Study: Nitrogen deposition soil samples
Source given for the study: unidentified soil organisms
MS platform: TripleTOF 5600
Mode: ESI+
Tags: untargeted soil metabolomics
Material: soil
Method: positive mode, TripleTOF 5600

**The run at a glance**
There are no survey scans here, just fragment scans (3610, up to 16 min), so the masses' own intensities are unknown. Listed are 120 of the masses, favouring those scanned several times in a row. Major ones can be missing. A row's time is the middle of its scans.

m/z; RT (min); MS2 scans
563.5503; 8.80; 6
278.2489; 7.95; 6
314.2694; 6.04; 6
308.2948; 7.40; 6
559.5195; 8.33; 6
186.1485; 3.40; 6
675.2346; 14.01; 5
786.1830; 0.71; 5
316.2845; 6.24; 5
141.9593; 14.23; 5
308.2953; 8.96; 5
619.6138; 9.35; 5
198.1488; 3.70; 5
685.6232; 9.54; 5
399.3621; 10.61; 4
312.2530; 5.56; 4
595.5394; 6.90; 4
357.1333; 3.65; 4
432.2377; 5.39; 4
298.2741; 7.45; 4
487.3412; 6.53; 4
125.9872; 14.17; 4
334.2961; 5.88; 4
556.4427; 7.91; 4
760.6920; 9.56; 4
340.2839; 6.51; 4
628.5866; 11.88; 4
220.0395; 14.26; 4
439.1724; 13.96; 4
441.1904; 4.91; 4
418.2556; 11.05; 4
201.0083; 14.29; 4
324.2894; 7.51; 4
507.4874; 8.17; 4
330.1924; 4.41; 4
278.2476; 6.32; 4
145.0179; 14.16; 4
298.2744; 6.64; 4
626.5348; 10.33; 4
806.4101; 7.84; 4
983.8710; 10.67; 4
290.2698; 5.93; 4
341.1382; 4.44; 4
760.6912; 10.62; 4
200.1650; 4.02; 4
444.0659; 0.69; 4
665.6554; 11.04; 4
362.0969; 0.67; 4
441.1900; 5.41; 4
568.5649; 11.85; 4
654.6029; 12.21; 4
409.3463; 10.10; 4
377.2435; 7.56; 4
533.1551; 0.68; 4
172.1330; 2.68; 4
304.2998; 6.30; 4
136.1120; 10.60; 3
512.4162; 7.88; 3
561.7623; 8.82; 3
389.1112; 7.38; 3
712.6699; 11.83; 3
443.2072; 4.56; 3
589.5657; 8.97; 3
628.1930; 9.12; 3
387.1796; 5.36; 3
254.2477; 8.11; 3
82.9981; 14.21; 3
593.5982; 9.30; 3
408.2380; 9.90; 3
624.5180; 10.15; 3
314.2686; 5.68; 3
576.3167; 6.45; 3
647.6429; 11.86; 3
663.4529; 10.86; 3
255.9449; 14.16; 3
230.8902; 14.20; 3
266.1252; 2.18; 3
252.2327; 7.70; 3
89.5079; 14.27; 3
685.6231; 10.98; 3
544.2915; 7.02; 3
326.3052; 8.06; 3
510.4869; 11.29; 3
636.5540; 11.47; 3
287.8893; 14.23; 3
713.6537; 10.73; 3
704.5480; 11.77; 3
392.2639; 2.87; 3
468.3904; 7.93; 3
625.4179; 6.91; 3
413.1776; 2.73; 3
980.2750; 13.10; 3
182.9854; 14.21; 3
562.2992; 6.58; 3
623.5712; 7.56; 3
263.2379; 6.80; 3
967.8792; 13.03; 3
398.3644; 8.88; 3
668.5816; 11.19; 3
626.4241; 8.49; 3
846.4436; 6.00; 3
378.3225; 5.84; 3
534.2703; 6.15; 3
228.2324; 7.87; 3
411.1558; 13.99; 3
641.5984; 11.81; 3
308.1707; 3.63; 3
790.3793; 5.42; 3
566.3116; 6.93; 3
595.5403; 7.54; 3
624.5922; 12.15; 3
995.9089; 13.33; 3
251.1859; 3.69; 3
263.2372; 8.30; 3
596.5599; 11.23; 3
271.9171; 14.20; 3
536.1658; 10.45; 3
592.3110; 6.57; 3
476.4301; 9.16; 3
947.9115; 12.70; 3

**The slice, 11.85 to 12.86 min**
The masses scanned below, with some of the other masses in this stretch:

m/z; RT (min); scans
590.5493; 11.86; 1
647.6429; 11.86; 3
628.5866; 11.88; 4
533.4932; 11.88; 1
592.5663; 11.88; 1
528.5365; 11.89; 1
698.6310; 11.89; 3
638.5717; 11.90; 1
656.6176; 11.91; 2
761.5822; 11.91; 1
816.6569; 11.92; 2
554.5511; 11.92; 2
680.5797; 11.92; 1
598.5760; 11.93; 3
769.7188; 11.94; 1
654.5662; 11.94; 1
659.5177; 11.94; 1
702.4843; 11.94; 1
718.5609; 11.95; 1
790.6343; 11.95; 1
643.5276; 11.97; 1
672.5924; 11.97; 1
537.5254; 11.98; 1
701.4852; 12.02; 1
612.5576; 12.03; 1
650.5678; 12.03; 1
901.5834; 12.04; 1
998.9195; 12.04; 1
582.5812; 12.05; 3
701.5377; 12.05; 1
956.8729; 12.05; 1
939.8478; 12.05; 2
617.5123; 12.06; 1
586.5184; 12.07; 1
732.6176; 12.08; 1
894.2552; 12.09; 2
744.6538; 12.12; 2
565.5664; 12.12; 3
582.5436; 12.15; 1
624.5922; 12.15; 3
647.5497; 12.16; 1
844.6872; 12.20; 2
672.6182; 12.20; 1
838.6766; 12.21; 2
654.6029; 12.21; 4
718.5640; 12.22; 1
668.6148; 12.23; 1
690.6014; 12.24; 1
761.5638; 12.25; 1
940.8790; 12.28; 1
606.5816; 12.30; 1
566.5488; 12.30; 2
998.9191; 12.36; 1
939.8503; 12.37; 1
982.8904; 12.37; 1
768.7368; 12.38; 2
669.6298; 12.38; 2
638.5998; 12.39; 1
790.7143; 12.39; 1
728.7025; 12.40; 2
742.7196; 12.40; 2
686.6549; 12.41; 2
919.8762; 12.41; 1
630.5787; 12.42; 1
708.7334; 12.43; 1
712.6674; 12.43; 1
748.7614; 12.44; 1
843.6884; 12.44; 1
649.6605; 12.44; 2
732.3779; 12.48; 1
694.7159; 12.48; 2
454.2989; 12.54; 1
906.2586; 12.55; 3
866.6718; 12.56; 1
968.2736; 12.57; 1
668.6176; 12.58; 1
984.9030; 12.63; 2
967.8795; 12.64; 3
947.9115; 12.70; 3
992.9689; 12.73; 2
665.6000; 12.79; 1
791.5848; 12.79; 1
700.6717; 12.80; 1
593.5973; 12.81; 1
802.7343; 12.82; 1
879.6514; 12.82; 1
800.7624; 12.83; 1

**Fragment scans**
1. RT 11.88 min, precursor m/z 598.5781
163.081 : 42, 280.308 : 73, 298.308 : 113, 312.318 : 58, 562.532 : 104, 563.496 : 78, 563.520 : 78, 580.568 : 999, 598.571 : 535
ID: Ion formula probably C37H76NO4+.
Peaks: 298.308 C19H40NO+; 580.568 C37H74NO3+ (H2O lost); 598.571 C37H76NO4+ (precursor)

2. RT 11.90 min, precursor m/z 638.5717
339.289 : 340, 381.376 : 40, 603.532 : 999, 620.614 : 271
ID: diacylglycerol; DG 18:1_18:1; C39H72O5; [M+NH4]+.
Peaks: 339.289 C21H39O3+; 381.376 C25H49O2+; 603.532 C39H71O4+ (H2O + NH3 lost)

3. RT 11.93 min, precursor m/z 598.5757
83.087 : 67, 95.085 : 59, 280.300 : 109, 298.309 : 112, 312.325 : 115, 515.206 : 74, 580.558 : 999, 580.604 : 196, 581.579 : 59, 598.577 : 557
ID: Composition C37H76NO4+; not identified further.

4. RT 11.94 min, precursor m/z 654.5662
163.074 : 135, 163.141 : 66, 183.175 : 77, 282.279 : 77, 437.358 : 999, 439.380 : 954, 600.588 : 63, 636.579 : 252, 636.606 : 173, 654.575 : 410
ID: triacylglycerol; TG 36:1; C39H72O6; [M+NH4]+.
Peaks: 163.074 C10H11O2+; 183.175 C12H23O+; 282.279 C18H36NO+; 439.380 C27H51O4+

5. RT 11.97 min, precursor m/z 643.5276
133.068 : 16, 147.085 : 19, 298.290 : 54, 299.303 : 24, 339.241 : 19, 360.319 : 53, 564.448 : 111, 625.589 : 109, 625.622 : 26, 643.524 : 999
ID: Comes out with scan 2, and together they fit one molecule, C39H72O5, as [M+NH4]+ there and [M+Na]+ here. That would make the ion C39H72NaO5+.

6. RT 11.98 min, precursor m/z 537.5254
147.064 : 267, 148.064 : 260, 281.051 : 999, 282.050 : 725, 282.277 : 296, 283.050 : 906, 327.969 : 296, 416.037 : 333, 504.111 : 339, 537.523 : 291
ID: Ion formula probably C35H69O3+. This ion alone may not settle the call. Some main peaks are unassigned, so the spectrum may be mixed.

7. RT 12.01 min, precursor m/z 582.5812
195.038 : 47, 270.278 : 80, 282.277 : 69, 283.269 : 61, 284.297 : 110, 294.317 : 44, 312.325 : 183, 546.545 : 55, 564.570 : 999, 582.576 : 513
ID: Likely formula C37H75NO3 ([M+H]+, ion C37H76NO3+). Class: Sphingolipids.
Peaks: 270.278 C17H36NO+; 282.277 C18H36NO+; 284.297 C18H38NO+; 294.317 C20H40N+; 312.325 C20H42NO+; 564.570 C37H74NO2+ (H2O lost); 582.576 C37H76NO3+ (precursor)

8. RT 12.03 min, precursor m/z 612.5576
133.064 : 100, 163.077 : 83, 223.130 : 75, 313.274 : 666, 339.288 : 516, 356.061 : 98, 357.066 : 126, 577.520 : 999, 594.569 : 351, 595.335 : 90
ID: Level 3: DG 16:0_18:1 | C37H70O5 | [M+NH4]+.
Peaks: 133.064 C9H9O+; 163.077 C10H11O2+; 313.274 C19H37O3+; 339.288 C21H39O3+; 577.520 C37H69O4+ (H2O + NH3 lost)

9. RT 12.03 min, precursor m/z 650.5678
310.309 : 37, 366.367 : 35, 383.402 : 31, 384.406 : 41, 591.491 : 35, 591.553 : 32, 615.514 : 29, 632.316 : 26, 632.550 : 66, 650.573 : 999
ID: Composition C38H77NNaO5+; not identified further. This ion alone may not settle the call.

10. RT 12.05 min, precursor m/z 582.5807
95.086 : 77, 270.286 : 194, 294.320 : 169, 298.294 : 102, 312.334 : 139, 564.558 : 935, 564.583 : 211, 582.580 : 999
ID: Composition C37H76NO3+; not identified further. A better scan would help confirm this. Some main peaks are unassigned, so the spectrum may be mixed.

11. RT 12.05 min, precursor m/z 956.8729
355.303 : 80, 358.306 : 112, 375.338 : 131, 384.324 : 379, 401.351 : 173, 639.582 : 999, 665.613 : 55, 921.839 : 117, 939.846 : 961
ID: Mass differences fit NH3 to 939.846, H2O + NH3 to 921.839.

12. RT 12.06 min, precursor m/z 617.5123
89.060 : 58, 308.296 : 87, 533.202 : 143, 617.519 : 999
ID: Comes out with scan 8, and the two masses fit one molecule, C37H70O5, as [M+NH4]+ there and [M+Na]+ here. The ion is then C37H70NaO5+.

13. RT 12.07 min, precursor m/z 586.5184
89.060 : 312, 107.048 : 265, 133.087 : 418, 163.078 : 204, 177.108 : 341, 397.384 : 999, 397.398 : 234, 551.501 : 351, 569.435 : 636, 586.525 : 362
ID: Low-mass fragments fit 89.060 C4H9O2+.

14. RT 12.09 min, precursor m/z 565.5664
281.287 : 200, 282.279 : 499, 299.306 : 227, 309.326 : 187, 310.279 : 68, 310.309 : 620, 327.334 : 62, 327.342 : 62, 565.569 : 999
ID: Likely N-[2-(hexadecanoylamino)ethyl]octadecanamide, CCCCCCCCCCCCCCCCCC(=O)NCCNC(=O)CCCCCCCCCCCCCCC or a close isomer (C36H72N2O2, [M+H]+).
Peaks: 282.279 C18H36NO+; 299.306 C18H39N2O+; 309.326 C20H41N2+; 310.309 C20H40NO+; 327.334 C20H43N2O+; 565.569 C36H73N2O2+ (precursor)

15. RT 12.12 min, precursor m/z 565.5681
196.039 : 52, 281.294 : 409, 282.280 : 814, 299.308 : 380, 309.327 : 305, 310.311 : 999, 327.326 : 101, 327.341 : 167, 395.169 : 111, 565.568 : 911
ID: Likely N-[2-(hexadecanoylamino)ethyl]octadecanamide, CCCCCCCCCCCCCCCCCC(=O)NCCNC(=O)CCCCCCCCCCCCCCC or a close isomer (C36H72N2O2, [M+H]+). Class: Fatty Acyls.
Peaks: 281.294 C18H37N2+; 282.280 C18H36NO+; 299.308 C18H39N2O+; 309.327 C20H41N2+; 310.311 C20H40NO+; 327.326 C21H43O2+; 565.568 C36H73N2O2+ (precursor)

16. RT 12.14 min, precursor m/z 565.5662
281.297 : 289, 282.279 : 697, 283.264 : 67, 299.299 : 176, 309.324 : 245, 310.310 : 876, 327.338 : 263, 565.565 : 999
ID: Likely N-[2-(hexadecanoylamino)ethyl]octadecanamide, CCCCCCCCCCCCCCCCCC(=O)NCCNC(=O)CCCCCCCCCCCCCCC or a close isomer (C36H72N2O2, [M+H]+). Class: Fatty Acyls.
Peaks: 281.297 C18H37N2+; 282.279 C18H36NO+; 283.264 C18H35O2+; 309.324 C20H41N2+; 310.310 C20H40NO+; 327.338 C20H43N2O+; 565.565 C36H73N2O2+ (precursor)

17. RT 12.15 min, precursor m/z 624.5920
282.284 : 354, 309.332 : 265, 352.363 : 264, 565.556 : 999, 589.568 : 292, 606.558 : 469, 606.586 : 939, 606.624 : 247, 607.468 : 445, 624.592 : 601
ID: Ion formula probably C39H78NO4+.
Peaks: 565.556 C37H73O3+ (C2H5NO lost); 606.586 C39H76NO3+ (H2O lost); 624.592 C39H78NO4+ (precursor)

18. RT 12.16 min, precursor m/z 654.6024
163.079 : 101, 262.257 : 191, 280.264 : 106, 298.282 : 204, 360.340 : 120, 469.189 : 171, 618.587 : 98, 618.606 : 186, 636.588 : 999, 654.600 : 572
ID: Likely the lipid Cer 40:1;O4 (C40H79NO5, [M+H]+).
Peaks: 280.264 C18H34NO+; 618.587 C40H76NO3+ (2 H2O lost); 636.588 C40H78NO4+ (H2O lost); 654.600 C40H80NO5+ (precursor)

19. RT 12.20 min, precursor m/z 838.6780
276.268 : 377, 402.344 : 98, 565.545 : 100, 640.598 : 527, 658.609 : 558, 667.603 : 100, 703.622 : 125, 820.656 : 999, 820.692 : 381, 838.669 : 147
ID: Composition C49H92NO9+; not identified further. Class: Sphingolipids.
Peaks: 276.268 C19H34N+; 640.598 C43H78NO2+; 658.609 C43H80NO3+; 703.622 C45H83O5+; 838.669 C49H92NO9+ (precursor)

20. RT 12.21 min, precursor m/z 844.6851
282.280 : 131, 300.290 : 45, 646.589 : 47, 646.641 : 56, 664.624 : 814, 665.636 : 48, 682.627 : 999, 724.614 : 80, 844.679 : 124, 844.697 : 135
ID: Composition C48H94NO10+; not identified further. Class: Sphingolipids.
Peaks: 282.280 C18H36NO+; 300.290 C18H38NO2+; 664.624 C42H82NO4+; 724.614 C43H82NO7+; 844.679 C48H94NO10+ (precursor); 844.697 C48H94NO10+ (precursor)

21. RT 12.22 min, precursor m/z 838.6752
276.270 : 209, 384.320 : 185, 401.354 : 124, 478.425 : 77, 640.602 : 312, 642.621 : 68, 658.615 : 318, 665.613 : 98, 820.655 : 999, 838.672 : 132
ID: Composition C49H92NO9+; not identified further.

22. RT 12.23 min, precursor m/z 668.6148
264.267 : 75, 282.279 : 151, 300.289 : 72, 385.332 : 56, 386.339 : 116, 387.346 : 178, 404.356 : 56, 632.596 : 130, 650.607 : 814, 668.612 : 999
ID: Mass differences fit H2O to 650.607, 2 H2O to 632.596. Tentative formulas, best first: C41H82NO5+, score 0.86. The first would be C41H81NO5 as [M+H]+. If C41H82NO5+: peaks explained: 650.607 C41H80NO4+, 632.596 C41H78NO3+, 387.346 C23H47O4+, 385.332 C23H45O4+, 300.289 C18H38NO2+, 282.279 C18H36NO+, 264.267 C18H34N+.

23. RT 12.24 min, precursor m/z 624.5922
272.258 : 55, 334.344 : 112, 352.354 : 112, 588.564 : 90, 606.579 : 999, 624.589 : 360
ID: A weak lead: Cer 39:1;O3, C39H77NO4, [M+H]+.
Peaks: 272.258 C16H34NO2+; 334.344 C23H44N+; 606.579 C39H76NO3+ (H2O lost); 624.589 C39H78NO4+ (precursor)

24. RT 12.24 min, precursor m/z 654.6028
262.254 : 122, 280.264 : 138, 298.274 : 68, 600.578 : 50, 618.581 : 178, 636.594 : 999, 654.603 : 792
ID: A weak lead: Cer 40:1;O4, C40H79NO5, [M+H]+.
Peaks: 262.254 C18H32N+; 280.264 C18H34NO+; 298.274 C18H36NO2+; 618.581 C40H76NO3+ (2 H2O lost); 636.594 C40H78NO4+ (H2O lost); 654.603 C40H80NO5+ (precursor)

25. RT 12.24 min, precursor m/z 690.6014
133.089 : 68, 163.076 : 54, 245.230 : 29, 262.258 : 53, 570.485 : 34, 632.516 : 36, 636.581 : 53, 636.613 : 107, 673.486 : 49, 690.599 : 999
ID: Ion formula probably C41H81NNaO5+. This ion alone may not settle the call.

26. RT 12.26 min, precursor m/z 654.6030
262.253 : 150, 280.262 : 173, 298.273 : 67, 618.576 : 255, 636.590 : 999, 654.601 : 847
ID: A weak lead: Cer 40:1;O4, C40H79NO5, [M+H]+.
Peaks: 262.253 C18H32N+; 280.262 C18H34NO+; 298.273 C18H36NO2+; 618.576 C40H76NO3+ (2 H2O lost); 636.590 C40H78NO4+ (H2O lost); 654.601 C40H80NO5+ (precursor)

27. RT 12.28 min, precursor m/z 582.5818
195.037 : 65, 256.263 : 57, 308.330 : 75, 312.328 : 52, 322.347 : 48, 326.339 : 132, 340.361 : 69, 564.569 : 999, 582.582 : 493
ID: Likely the lipid Cer 37:0;O2 (C37H75NO3, [M+H]+).
Peaks: 256.263 C16H34NO+; 308.330 C21H42N+; 312.328 C20H42NO+; 322.347 C22H44N+; 326.339 C21H44NO+; 564.569 C37H74NO2+ (H2O lost); 582.582 C37H76NO3+ (precursor)

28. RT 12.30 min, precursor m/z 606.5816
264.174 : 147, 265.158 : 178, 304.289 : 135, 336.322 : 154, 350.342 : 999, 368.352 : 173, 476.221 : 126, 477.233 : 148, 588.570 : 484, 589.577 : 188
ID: A weak lead: Cer 39:2;O2, C39H75NO3, [M+H]+.
Peaks: 350.342 C23H44NO+; 368.352 C23H46NO2+; 588.570 C39H74NO2+ (H2O lost)

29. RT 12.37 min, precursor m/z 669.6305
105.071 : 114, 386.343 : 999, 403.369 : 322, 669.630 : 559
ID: Tentatively CCCCCCCCCCCCCCCCCC(=O)NCc1cccc(CNC(=O)CCCCCCCCCCCCCCCCC)c1 or a related isomer (C44H80N2O2, [M+H]+).
Peaks: 105.071 C8H9+; 386.343 C26H44NO+; 403.369 C26H47N2O+; 669.630 C44H81N2O2+ (precursor)

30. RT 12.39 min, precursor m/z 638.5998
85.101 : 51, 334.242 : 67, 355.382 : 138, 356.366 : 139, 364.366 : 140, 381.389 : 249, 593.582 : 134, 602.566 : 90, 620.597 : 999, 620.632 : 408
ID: Ion formula probably C40H78NO4+. The selected precursor is its M+2 isotope peak.

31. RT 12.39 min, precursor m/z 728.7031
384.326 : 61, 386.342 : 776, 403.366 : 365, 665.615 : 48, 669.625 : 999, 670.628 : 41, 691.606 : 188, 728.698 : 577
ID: Mass differences fit C3H9N to 669.625. Tentative formulas, best first: C47H90N3O2+, score 0.44.

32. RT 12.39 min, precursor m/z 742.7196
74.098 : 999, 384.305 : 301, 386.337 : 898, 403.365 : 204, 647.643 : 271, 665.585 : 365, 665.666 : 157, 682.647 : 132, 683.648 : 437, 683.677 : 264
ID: Mass differences fit C3H9N to 683.648. Low-mass fragments fit 74.098 C4H12N+.

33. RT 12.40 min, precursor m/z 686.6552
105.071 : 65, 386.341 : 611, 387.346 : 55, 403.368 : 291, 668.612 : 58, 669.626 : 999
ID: Elutes with scan 29, and together they fit one molecule, C44H80N2O2, as [M+H]+ there and [M+NH4]+ here. So this ion is probably C44H84N3O2+.
Structure candidates for C44H80N2O2 [M+NH4]+, most likely first: 48% CCCCCCCCCCCCCCCCCC(=O)NCc1cccc(CNC(=O)CCCCCCCCCCCCCCCCC)c1; 3% CCCCCCCCCCCCCCCCCC(=O)NCc1ccc(CNC(=O)CCCCCCCCCCCCCCCCC)cc1; 49% something else
Peaks: 105.071 C8H9+; 386.341 C26H44NO+; 403.368 C26H47N2O+; 669.626 C44H81N2O2+ (NH3 lost)

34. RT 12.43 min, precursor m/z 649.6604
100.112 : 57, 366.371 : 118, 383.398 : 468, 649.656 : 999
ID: Tentatively N-[6-(octadecanoylamino)hexyl]octadecanamide, CCCCCCCCCCCCCCCCCC(=O)NCCCCCCNC(=O)CCCCCCCCCCCCCCCCC or a related isomer (C42H84N2O2, [M+H]+). Class: Fatty Acyls.
Peaks: 100.112 C6H14N+; 366.371 C24H48NO+; 383.398 C24H51N2O+; 649.656 C42H85N2O2+ (precursor)

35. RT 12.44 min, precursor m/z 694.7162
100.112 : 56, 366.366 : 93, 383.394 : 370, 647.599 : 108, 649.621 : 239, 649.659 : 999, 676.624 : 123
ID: Mass differences fit C2H7N to 649.659. Low-mass fragments fit 100.112 C6H14N+.

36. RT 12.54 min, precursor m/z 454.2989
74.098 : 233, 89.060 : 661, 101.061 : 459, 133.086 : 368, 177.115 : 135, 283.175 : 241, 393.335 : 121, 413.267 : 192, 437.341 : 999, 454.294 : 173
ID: Low-mass fragments fit 89.060 C4H9O2+, 74.098 C4H12N+.

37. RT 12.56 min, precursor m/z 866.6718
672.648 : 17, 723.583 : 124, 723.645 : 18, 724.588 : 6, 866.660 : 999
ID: [M+Na]+ of HexCer 42:1;O4, C48H93NO10. This ion alone may not settle the call.
Peaks: 672.648 C41H86NO5+; 866.660 C48H93NNaO10+ (precursor)

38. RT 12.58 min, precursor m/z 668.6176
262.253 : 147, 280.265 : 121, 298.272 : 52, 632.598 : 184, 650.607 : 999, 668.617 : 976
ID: Likely formula C41H81NO5 ([M+H]+, ion C41H82NO5+). Class: Sphingolipids.
Peaks: 262.253 C18H32N+; 280.265 C18H34NO+; 298.272 C18H36NO2+; 632.598 C41H78NO3+ (2 H2O lost); 650.607 C41H80NO4+ (H2O lost); 668.617 C41H82NO5+ (precursor)

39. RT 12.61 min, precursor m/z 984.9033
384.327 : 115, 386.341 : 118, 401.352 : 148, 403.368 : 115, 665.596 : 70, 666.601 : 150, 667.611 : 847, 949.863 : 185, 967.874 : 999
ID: Mass differences fit NH3 to 967.874, H2O + NH3 to 949.863.

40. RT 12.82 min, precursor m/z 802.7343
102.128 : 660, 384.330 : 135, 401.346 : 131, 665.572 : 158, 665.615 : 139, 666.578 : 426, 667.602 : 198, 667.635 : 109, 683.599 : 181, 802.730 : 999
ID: Low-mass fragments fit 102.128 C6H16N+.

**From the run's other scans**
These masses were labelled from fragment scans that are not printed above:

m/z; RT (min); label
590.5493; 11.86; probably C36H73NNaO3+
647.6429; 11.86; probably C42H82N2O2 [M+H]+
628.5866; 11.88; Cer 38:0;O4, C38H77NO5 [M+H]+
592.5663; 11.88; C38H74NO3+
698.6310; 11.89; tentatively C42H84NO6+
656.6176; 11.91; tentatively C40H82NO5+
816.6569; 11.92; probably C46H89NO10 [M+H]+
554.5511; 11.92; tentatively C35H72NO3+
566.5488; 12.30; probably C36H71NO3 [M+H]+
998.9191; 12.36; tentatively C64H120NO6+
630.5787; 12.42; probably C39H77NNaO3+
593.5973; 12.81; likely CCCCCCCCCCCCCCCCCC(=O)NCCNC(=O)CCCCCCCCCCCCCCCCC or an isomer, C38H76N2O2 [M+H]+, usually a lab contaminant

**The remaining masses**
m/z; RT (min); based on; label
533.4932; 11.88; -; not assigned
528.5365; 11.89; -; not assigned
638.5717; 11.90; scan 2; DG 18:1_18:1, C39H72O5 [M+NH4]+
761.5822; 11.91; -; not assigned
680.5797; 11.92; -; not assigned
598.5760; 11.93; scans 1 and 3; tentatively C37H76NO4+
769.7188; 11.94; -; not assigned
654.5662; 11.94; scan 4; TG 36:1, C39H72O6 [M+NH4]+
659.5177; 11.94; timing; probably [M+Na]+ of the molecule that gives 654.5662 (TG 36:1)
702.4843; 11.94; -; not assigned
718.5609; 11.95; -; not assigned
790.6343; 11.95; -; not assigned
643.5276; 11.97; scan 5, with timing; probably [M+Na]+ of the molecule that gives 638.5717 (DG 18:1_18:1)
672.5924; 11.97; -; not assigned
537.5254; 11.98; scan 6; tentatively C35H69O3+ (the spectrum may be mixed)
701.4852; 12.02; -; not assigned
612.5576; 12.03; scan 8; DG 16:0_18:1, C37H70O5 [M+NH4]+
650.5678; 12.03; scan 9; probably C38H77NNaO5+
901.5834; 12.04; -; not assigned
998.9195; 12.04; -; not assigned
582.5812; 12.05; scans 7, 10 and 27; likely Cer 37:0;O2, C37H75NO3 [M+H]+
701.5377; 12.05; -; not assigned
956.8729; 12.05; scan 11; not assigned
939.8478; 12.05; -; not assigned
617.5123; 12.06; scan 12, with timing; probably [M+Na]+ of the molecule that gives 612.5576 (DG 16:0_18:1)
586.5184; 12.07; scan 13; not assigned
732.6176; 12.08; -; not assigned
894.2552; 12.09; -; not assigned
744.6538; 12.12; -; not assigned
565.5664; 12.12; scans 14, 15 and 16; likely N-[2-(hexadecanoylamino)ethyl]octadecanamide or an isomer, C36H72N2O2 [M+H]+, usually a lab contaminant
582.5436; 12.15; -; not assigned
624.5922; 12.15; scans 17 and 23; tentatively Cer 39:1;O3, C39H77NO4 [M+H]+
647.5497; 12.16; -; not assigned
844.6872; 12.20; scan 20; C48H94NO10+
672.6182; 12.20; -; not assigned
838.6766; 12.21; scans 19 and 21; C49H92NO9+
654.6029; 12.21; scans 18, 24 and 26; likely Cer 40:1;O4, C40H79NO5 [M+H]+
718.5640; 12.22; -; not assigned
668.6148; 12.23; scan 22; not assigned
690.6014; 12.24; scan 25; tentatively C41H81NNaO5+
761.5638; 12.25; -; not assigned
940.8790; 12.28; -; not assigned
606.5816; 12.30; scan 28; tentatively Cer 39:2;O2, C39H75NO3 [M+H]+
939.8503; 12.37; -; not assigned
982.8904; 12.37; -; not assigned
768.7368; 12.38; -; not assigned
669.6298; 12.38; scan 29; tentatively CCCCCCCCCCCCCCCCCC(=O)NCc1cccc(CNC(=O)CCCCCCCCCCCCCCCCC)c1 or an isomer, C44H80N2O2 [M+H]+, usually a lab contaminant
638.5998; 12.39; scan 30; perhaps an isotope peak of C40H78NO4+
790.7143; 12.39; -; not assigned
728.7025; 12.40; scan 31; not assigned
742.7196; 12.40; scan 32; not assigned
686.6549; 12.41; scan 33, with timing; probably [M+NH4]+ of the molecule that gives 669.6298 (C44H80N2O2), usually a lab contaminant
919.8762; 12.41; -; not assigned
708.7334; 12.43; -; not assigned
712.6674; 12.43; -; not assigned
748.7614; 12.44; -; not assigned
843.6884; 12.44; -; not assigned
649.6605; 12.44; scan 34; tentatively N-[6-(octadecanoylamino)hexyl]octadecanamide or an isomer, C42H84N2O2 [M+H]+, usually a lab contaminant
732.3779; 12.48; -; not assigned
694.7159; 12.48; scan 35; not assigned
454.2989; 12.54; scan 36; not assigned
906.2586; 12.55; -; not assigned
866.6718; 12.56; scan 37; likely HexCer 42:1;O4, C48H93NO10 [M+Na]+
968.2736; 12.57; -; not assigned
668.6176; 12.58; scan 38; probably C41H81NO5 [M+H]+
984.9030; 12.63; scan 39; not assigned
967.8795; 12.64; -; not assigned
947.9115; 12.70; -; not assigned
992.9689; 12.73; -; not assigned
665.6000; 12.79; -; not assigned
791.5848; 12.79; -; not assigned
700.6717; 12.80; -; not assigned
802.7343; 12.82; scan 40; not assigned
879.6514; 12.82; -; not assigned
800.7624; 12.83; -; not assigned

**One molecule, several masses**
- At 11.90 min, 2 masses probably come from one molecule, DG 18:1_18:1 (C39H72O5): 638.5717 [M+NH4]+ and 643.5276 [M+Na]+.
- At 11.94 min, 2 masses probably come from one molecule, TG 36:1 (C39H72O6): 654.5662 [M+NH4]+ and 659.5177 [M+Na]+.
- At 12.03 min, 2 masses probably come from one molecule, DG 16:0_18:1 (C37H70O5): 612.5576 [M+NH4]+ and 617.5123 [M+Na]+.
- At 12.38 min, 2 masses probably come from one molecule, tentatively CCCCCCCCCCCCCCCCCC(=O)NCc1cccc(CNC(=O)CCCCCCCCCCCCCCCCC)c1 or an isomer (C44H80N2O2), usually a lab contaminant: 669.6298 [M+H]+ and 686.6549 [M+NH4]+.